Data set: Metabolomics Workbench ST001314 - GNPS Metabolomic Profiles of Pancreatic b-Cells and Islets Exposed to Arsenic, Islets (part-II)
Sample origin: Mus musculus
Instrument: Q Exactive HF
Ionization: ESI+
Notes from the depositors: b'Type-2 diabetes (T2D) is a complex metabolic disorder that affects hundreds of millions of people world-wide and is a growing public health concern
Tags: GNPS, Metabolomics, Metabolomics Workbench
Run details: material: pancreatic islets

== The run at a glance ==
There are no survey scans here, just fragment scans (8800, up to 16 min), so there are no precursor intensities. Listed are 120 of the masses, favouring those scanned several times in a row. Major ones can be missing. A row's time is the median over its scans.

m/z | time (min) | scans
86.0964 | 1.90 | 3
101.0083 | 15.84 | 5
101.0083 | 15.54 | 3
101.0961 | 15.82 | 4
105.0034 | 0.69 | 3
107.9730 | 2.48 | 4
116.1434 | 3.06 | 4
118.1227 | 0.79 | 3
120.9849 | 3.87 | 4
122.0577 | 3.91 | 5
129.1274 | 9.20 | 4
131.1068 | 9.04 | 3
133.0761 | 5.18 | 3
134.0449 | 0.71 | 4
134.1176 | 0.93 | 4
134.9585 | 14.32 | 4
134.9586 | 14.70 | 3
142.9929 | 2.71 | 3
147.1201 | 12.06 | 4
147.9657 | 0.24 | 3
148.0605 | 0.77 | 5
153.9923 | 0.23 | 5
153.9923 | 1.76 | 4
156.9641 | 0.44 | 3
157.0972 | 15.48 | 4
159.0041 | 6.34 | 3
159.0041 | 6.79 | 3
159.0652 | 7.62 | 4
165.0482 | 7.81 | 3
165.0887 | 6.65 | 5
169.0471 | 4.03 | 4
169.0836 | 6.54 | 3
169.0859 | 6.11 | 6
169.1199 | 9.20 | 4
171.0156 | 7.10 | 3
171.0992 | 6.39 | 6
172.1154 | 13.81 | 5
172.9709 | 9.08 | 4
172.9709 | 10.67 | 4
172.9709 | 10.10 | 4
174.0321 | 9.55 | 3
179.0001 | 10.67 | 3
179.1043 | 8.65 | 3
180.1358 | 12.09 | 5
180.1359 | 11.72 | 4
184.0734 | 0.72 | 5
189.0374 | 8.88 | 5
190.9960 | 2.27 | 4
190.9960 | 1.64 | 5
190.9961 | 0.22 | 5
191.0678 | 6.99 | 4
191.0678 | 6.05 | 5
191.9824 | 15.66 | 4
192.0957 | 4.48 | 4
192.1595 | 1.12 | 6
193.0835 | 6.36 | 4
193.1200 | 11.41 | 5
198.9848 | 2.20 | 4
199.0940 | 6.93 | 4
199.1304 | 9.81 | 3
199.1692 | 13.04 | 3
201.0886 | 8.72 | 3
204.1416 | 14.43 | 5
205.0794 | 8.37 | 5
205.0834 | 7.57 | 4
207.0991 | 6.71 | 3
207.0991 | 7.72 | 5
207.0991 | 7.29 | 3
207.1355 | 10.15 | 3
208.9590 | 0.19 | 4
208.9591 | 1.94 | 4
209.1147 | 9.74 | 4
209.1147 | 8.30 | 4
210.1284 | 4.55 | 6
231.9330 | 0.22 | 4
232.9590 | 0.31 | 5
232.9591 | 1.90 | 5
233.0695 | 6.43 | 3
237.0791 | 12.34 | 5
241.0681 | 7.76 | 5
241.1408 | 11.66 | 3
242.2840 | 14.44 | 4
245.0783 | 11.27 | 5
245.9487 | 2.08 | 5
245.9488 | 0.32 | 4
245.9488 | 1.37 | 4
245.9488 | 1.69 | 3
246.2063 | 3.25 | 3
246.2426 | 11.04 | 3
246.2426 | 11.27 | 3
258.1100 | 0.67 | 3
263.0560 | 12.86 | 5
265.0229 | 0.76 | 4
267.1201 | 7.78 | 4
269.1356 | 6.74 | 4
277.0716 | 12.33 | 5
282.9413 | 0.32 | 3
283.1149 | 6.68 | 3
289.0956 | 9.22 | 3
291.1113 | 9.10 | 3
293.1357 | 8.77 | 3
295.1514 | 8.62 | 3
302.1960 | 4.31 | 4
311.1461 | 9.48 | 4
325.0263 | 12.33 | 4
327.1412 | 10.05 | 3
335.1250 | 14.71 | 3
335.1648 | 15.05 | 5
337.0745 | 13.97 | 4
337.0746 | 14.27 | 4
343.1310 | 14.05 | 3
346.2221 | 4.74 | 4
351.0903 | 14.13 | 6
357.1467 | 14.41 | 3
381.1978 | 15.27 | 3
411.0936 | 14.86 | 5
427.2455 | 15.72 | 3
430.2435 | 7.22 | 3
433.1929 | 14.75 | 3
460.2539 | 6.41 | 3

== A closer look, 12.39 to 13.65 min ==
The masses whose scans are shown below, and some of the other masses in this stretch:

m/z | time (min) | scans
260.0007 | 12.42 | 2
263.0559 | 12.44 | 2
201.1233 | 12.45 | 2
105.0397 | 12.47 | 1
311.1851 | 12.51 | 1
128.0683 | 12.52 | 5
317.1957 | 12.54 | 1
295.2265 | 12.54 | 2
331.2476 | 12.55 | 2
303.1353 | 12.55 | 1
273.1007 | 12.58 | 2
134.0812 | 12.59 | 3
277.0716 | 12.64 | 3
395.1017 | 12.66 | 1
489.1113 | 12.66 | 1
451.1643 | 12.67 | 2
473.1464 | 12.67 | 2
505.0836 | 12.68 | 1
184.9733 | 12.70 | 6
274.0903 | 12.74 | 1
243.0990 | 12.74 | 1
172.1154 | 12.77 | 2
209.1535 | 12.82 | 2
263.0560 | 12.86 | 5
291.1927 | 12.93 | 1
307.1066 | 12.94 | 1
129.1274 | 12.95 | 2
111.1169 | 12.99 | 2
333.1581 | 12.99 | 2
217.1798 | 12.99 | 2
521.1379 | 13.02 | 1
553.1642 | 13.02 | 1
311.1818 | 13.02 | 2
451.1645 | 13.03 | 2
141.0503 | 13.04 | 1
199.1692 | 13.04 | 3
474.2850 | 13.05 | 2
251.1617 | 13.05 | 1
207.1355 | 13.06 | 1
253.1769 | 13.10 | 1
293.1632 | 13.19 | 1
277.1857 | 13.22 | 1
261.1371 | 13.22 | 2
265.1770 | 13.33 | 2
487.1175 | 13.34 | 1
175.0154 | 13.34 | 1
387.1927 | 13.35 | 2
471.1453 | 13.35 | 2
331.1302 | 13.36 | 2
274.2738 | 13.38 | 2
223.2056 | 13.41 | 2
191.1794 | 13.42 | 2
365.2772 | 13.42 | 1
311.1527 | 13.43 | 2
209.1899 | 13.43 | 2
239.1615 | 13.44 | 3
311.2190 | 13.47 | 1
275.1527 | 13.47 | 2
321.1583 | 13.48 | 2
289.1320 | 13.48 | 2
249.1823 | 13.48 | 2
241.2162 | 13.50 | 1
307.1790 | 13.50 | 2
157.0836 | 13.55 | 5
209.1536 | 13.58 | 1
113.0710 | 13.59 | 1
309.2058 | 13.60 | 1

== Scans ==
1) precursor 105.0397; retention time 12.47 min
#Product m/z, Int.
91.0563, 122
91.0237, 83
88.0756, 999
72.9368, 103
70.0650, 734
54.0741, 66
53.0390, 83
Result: Formula: undetermined. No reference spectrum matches.

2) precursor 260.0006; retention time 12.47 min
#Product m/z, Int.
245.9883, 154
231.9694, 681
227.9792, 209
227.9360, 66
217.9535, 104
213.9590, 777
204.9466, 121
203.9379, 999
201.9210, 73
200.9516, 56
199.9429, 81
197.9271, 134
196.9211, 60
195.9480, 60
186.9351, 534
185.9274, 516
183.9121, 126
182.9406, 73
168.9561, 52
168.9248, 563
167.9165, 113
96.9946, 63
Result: Reads as inorganic or metal-containing ion.

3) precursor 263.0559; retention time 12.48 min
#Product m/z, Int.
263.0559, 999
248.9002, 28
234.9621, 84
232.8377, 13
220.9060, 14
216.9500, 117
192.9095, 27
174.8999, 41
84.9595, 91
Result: Reads as inorganic or metal-containing ion.

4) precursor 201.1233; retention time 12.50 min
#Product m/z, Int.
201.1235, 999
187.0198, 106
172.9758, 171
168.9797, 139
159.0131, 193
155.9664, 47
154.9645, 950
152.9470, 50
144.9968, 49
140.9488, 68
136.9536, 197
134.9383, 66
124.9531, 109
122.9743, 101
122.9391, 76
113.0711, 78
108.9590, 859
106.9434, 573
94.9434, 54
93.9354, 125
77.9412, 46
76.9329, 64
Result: Reads as inorganic or metal-containing ion.

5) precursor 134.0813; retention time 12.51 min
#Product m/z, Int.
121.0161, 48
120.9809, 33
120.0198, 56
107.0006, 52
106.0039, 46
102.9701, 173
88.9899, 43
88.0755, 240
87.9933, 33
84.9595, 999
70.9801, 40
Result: Tentative composition C5H12NO3+. This spectrum alone may not be enough to confirm it. Much of the strong signal is not assigned to this ion.

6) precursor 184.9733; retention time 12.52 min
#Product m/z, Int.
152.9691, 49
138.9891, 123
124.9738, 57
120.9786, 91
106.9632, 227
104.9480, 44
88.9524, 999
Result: Reads as inorganic or metal-containing ion.

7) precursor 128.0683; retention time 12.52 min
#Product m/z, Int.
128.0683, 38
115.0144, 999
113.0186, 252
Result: The ion is C4H11NNaO2+. Another ion of the same compound would help confirm this. Much of the strong signal is not assigned to this ion.

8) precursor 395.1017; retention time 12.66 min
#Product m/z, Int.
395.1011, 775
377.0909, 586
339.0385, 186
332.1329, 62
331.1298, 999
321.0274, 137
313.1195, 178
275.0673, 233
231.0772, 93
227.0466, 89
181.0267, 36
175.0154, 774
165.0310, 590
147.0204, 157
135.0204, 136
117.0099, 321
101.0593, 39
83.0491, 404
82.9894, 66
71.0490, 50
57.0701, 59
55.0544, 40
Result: Mass differences fit H2O to 377.0909, C4H8 to 339.0385. Formula candidates: C15H25O8P2+ 0.80; C20H21NaO5P+ 0.09. If right, neutral C15H24O8P2, [M+H]+. Under C15H25O8P2+: fragments: 377.0909 C15H23O7P2+, 339.0385 C11H17O8P2+, 321.0274 C11H15O7P2+, 313.1195 C15H22O5P+, 231.0772 C10H16O4P+, 227.0466 C10H12O4P+, 175.0154 C6H8O4P+, 165.0310 C5H10O4P+, 147.0204 C5H8O3P+, 135.0204 C4H8O3P+, 83.0491 C5H7O+, 82.9894 H4O3P+, 71.0490 C4H7O+, 57.0701 C4H9+, 55.0544 C4H7+. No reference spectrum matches.

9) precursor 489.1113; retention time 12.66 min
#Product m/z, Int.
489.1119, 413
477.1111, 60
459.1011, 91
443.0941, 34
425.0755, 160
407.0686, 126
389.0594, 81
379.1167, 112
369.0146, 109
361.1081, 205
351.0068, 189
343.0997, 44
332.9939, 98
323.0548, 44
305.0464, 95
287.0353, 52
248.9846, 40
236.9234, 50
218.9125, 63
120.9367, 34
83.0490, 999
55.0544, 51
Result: Formula: undetermined. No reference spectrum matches.

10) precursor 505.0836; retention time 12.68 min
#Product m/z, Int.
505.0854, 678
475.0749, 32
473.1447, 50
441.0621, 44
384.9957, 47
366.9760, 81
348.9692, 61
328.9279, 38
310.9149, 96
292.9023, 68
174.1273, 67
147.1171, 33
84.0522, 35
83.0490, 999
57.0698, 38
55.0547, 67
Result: Formula: undetermined. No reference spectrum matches.

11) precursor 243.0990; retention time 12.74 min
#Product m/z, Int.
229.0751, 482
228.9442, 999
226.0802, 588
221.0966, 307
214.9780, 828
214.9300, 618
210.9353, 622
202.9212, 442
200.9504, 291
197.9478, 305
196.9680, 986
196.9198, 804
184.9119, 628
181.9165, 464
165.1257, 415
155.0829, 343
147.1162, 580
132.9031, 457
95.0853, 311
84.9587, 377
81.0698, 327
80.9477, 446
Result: Formula: undetermined. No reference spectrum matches.

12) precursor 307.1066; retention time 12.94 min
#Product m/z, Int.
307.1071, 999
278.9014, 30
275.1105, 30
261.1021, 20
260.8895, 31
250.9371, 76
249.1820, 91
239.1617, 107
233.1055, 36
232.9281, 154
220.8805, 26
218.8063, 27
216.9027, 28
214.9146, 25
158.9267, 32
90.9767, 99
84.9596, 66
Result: Mass differences fit CH2O2 to 261.1021, C2H2O3 to 233.1055. Formula: undetermined. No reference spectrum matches.

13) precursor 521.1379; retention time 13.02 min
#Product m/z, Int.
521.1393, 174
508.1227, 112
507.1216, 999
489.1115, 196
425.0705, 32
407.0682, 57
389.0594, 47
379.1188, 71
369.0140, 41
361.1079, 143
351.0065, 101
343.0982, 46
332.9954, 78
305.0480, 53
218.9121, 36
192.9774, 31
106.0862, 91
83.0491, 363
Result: Mass differences fit CH4O to 489.1115. Formula: undetermined. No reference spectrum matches.

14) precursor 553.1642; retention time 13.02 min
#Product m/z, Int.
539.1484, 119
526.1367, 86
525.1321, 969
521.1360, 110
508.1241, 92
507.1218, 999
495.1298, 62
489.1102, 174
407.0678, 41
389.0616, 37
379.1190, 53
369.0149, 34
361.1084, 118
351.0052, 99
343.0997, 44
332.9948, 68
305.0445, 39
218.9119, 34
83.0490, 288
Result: Mass differences fit C2H4 to 525.1321, C2H6O to 507.1218. Formula: undetermined. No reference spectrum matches.

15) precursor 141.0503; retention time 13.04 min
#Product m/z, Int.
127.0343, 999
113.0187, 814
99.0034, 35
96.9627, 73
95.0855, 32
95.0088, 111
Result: Mass differences fit C2H4 to 113.0187, C2H6O to 95.0088. Formula: undetermined. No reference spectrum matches.

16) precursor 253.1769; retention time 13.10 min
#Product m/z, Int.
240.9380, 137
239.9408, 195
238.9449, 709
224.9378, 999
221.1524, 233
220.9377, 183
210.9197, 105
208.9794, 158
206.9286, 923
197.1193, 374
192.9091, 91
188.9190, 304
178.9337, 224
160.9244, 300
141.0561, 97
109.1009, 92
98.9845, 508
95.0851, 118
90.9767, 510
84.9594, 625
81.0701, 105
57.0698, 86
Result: Formula: undetermined. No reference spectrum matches.

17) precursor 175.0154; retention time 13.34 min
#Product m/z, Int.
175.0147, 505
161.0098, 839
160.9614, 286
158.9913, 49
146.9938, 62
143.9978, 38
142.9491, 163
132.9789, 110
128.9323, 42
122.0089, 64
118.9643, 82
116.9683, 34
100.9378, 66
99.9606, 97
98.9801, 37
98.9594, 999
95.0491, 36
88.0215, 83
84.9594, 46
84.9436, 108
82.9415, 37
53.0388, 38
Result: Reads as inorganic or metal-containing ion.

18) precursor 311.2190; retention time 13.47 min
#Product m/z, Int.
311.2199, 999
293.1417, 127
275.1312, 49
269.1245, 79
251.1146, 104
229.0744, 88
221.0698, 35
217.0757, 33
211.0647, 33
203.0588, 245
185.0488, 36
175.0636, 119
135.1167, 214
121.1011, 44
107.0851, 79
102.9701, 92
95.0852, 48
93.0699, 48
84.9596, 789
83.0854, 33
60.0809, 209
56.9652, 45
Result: Formula: undetermined. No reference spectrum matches.

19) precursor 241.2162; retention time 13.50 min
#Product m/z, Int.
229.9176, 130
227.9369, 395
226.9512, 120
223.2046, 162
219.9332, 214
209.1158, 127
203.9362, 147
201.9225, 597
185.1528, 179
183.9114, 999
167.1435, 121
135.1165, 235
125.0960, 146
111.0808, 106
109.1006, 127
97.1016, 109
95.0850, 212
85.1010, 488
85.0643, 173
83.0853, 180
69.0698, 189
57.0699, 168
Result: Likely formula C15H28O2 ([M+H]+, ion C15H29O2+).

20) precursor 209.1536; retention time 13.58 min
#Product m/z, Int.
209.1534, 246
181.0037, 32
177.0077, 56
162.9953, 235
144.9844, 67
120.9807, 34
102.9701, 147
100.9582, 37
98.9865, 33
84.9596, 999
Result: Tentative composition C13H21O2+. This spectrum alone may not be enough to confirm it. Much of the strong signal is not assigned to this ion.

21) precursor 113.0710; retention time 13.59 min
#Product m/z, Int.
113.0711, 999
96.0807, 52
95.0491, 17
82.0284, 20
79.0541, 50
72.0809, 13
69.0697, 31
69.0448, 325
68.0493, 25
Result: Tentatively OCCn1ccnc1 (C5H8N2O, [M+H]+).
Fragment ions: 113.0711 = C5H9N2O+ precursor; 82.0284 = C4H4NO+ loss of CH5N; 69.0448 = C3H5N2+ loss of C2H4O; 68.0493 = C4H6N+ loss of CH3NO
Chance of each structure for C5H8N2O [M+H]+: OCCn1ccnc1: 0.58; something else: 0.42

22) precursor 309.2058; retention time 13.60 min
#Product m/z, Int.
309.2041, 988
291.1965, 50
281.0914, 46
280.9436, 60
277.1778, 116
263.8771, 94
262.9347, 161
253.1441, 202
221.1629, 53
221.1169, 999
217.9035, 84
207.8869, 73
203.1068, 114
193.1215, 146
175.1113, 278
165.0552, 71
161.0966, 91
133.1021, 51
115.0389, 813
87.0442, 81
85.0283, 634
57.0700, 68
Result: Likely formula C18H28O4 ([M+H]+, ion C18H29O4+).
Fragment ions: 309.2041 = C18H29O4+ precursor; 253.1441 = C14H21O4+ loss of C4H8; 221.1169 = C13H17O3+ loss of C5H12O; 193.1215 = C12H17O2+; 175.1113 = C12H15O+; 165.0552 = C9H9O3+; 161.0966 = C11H13O+; 115.0389 = C5H7O3+; 87.0442 = C4H7O2+; 85.0283 = C4H5O2+; 57.0700 = C4H9+

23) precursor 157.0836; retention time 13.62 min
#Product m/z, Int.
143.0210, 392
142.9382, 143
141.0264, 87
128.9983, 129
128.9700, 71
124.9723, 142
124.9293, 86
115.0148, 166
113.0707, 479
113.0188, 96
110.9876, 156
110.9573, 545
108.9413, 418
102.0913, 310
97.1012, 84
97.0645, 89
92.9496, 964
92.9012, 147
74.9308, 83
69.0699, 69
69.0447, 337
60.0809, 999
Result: Tentative composition C6H14NaO3+. This spectrum alone may not be enough to confirm it.

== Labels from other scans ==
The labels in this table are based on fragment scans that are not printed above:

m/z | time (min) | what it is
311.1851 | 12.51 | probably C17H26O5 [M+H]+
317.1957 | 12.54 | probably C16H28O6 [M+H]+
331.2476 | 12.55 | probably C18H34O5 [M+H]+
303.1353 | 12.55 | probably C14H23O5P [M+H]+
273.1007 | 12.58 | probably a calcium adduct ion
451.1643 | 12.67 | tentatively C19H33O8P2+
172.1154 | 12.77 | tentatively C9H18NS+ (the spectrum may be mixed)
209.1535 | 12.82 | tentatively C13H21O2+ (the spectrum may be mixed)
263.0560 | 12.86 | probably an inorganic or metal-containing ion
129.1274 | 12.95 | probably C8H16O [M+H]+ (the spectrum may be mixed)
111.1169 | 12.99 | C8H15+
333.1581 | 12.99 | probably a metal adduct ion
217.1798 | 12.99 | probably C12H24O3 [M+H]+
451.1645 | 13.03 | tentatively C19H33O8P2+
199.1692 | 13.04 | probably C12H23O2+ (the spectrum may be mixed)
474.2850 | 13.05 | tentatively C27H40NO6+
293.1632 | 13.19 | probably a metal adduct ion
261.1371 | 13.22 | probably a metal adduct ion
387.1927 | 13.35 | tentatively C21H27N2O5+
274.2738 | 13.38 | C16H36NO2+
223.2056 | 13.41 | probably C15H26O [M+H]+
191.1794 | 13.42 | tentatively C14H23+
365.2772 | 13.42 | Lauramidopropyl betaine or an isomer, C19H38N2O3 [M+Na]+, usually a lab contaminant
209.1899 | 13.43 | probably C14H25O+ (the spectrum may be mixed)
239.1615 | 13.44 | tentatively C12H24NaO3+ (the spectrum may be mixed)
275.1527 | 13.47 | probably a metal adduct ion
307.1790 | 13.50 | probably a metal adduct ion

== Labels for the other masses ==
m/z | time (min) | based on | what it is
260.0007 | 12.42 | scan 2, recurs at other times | probably an inorganic or metal-containing ion (perhaps background, or a peak's tail)
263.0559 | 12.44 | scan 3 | probably an inorganic or metal-containing ion
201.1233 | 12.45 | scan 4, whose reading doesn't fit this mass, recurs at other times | not assigned (perhaps background, or a peak's tail)
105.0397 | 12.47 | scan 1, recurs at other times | not assigned (perhaps background, or a peak's tail)
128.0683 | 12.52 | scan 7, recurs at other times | probably C4H11NNaO2+ (the spectrum may be mixed) (perhaps background, or a peak's tail)
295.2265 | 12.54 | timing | probably [M+H-2H2O]+ of the molecule that gives 331.2476 (C18H34O5)
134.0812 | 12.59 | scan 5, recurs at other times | tentatively C5H12NO3+ (the spectrum may be mixed) (perhaps background, or a peak's tail)
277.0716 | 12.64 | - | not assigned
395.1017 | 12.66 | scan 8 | not assigned
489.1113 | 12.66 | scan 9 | not assigned
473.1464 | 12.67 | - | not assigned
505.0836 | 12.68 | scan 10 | not assigned
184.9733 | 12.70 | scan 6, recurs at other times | probably an inorganic or metal-containing ion (perhaps background, or a peak's tail)
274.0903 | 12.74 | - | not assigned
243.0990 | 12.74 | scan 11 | not assigned
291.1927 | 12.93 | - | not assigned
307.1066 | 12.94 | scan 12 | not assigned
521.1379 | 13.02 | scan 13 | not assigned
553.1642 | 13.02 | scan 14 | not assigned
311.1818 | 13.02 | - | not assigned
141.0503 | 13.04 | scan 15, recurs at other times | not assigned (perhaps background, or a peak's tail)
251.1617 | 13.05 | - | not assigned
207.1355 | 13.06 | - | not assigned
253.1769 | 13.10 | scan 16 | not assigned
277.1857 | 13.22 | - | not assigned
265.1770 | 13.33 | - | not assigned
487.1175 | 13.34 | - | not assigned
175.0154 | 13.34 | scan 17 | probably an inorganic or metal-containing ion
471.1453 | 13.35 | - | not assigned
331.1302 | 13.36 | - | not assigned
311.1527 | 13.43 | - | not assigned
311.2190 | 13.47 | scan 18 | not assigned
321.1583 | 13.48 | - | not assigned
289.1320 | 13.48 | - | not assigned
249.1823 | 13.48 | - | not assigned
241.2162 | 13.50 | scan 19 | probably C15H28O2 [M+H]+
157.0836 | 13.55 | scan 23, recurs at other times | tentatively C6H14NaO3+ (perhaps background, or a peak's tail)
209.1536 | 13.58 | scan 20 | tentatively C13H21O2+ (the spectrum may be mixed)
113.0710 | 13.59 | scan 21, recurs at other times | tentatively OCCn1ccnc1, C5H8N2O [M+H]+ (perhaps background, or a peak's tail)
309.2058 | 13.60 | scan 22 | probably C18H28O4 [M+H]+

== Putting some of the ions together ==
- At 12.55 min, 2 masses probably come from one molecule, C18H34O5: 331.2476 [M+H]+ and 295.2265 [M+H-2H2O]+.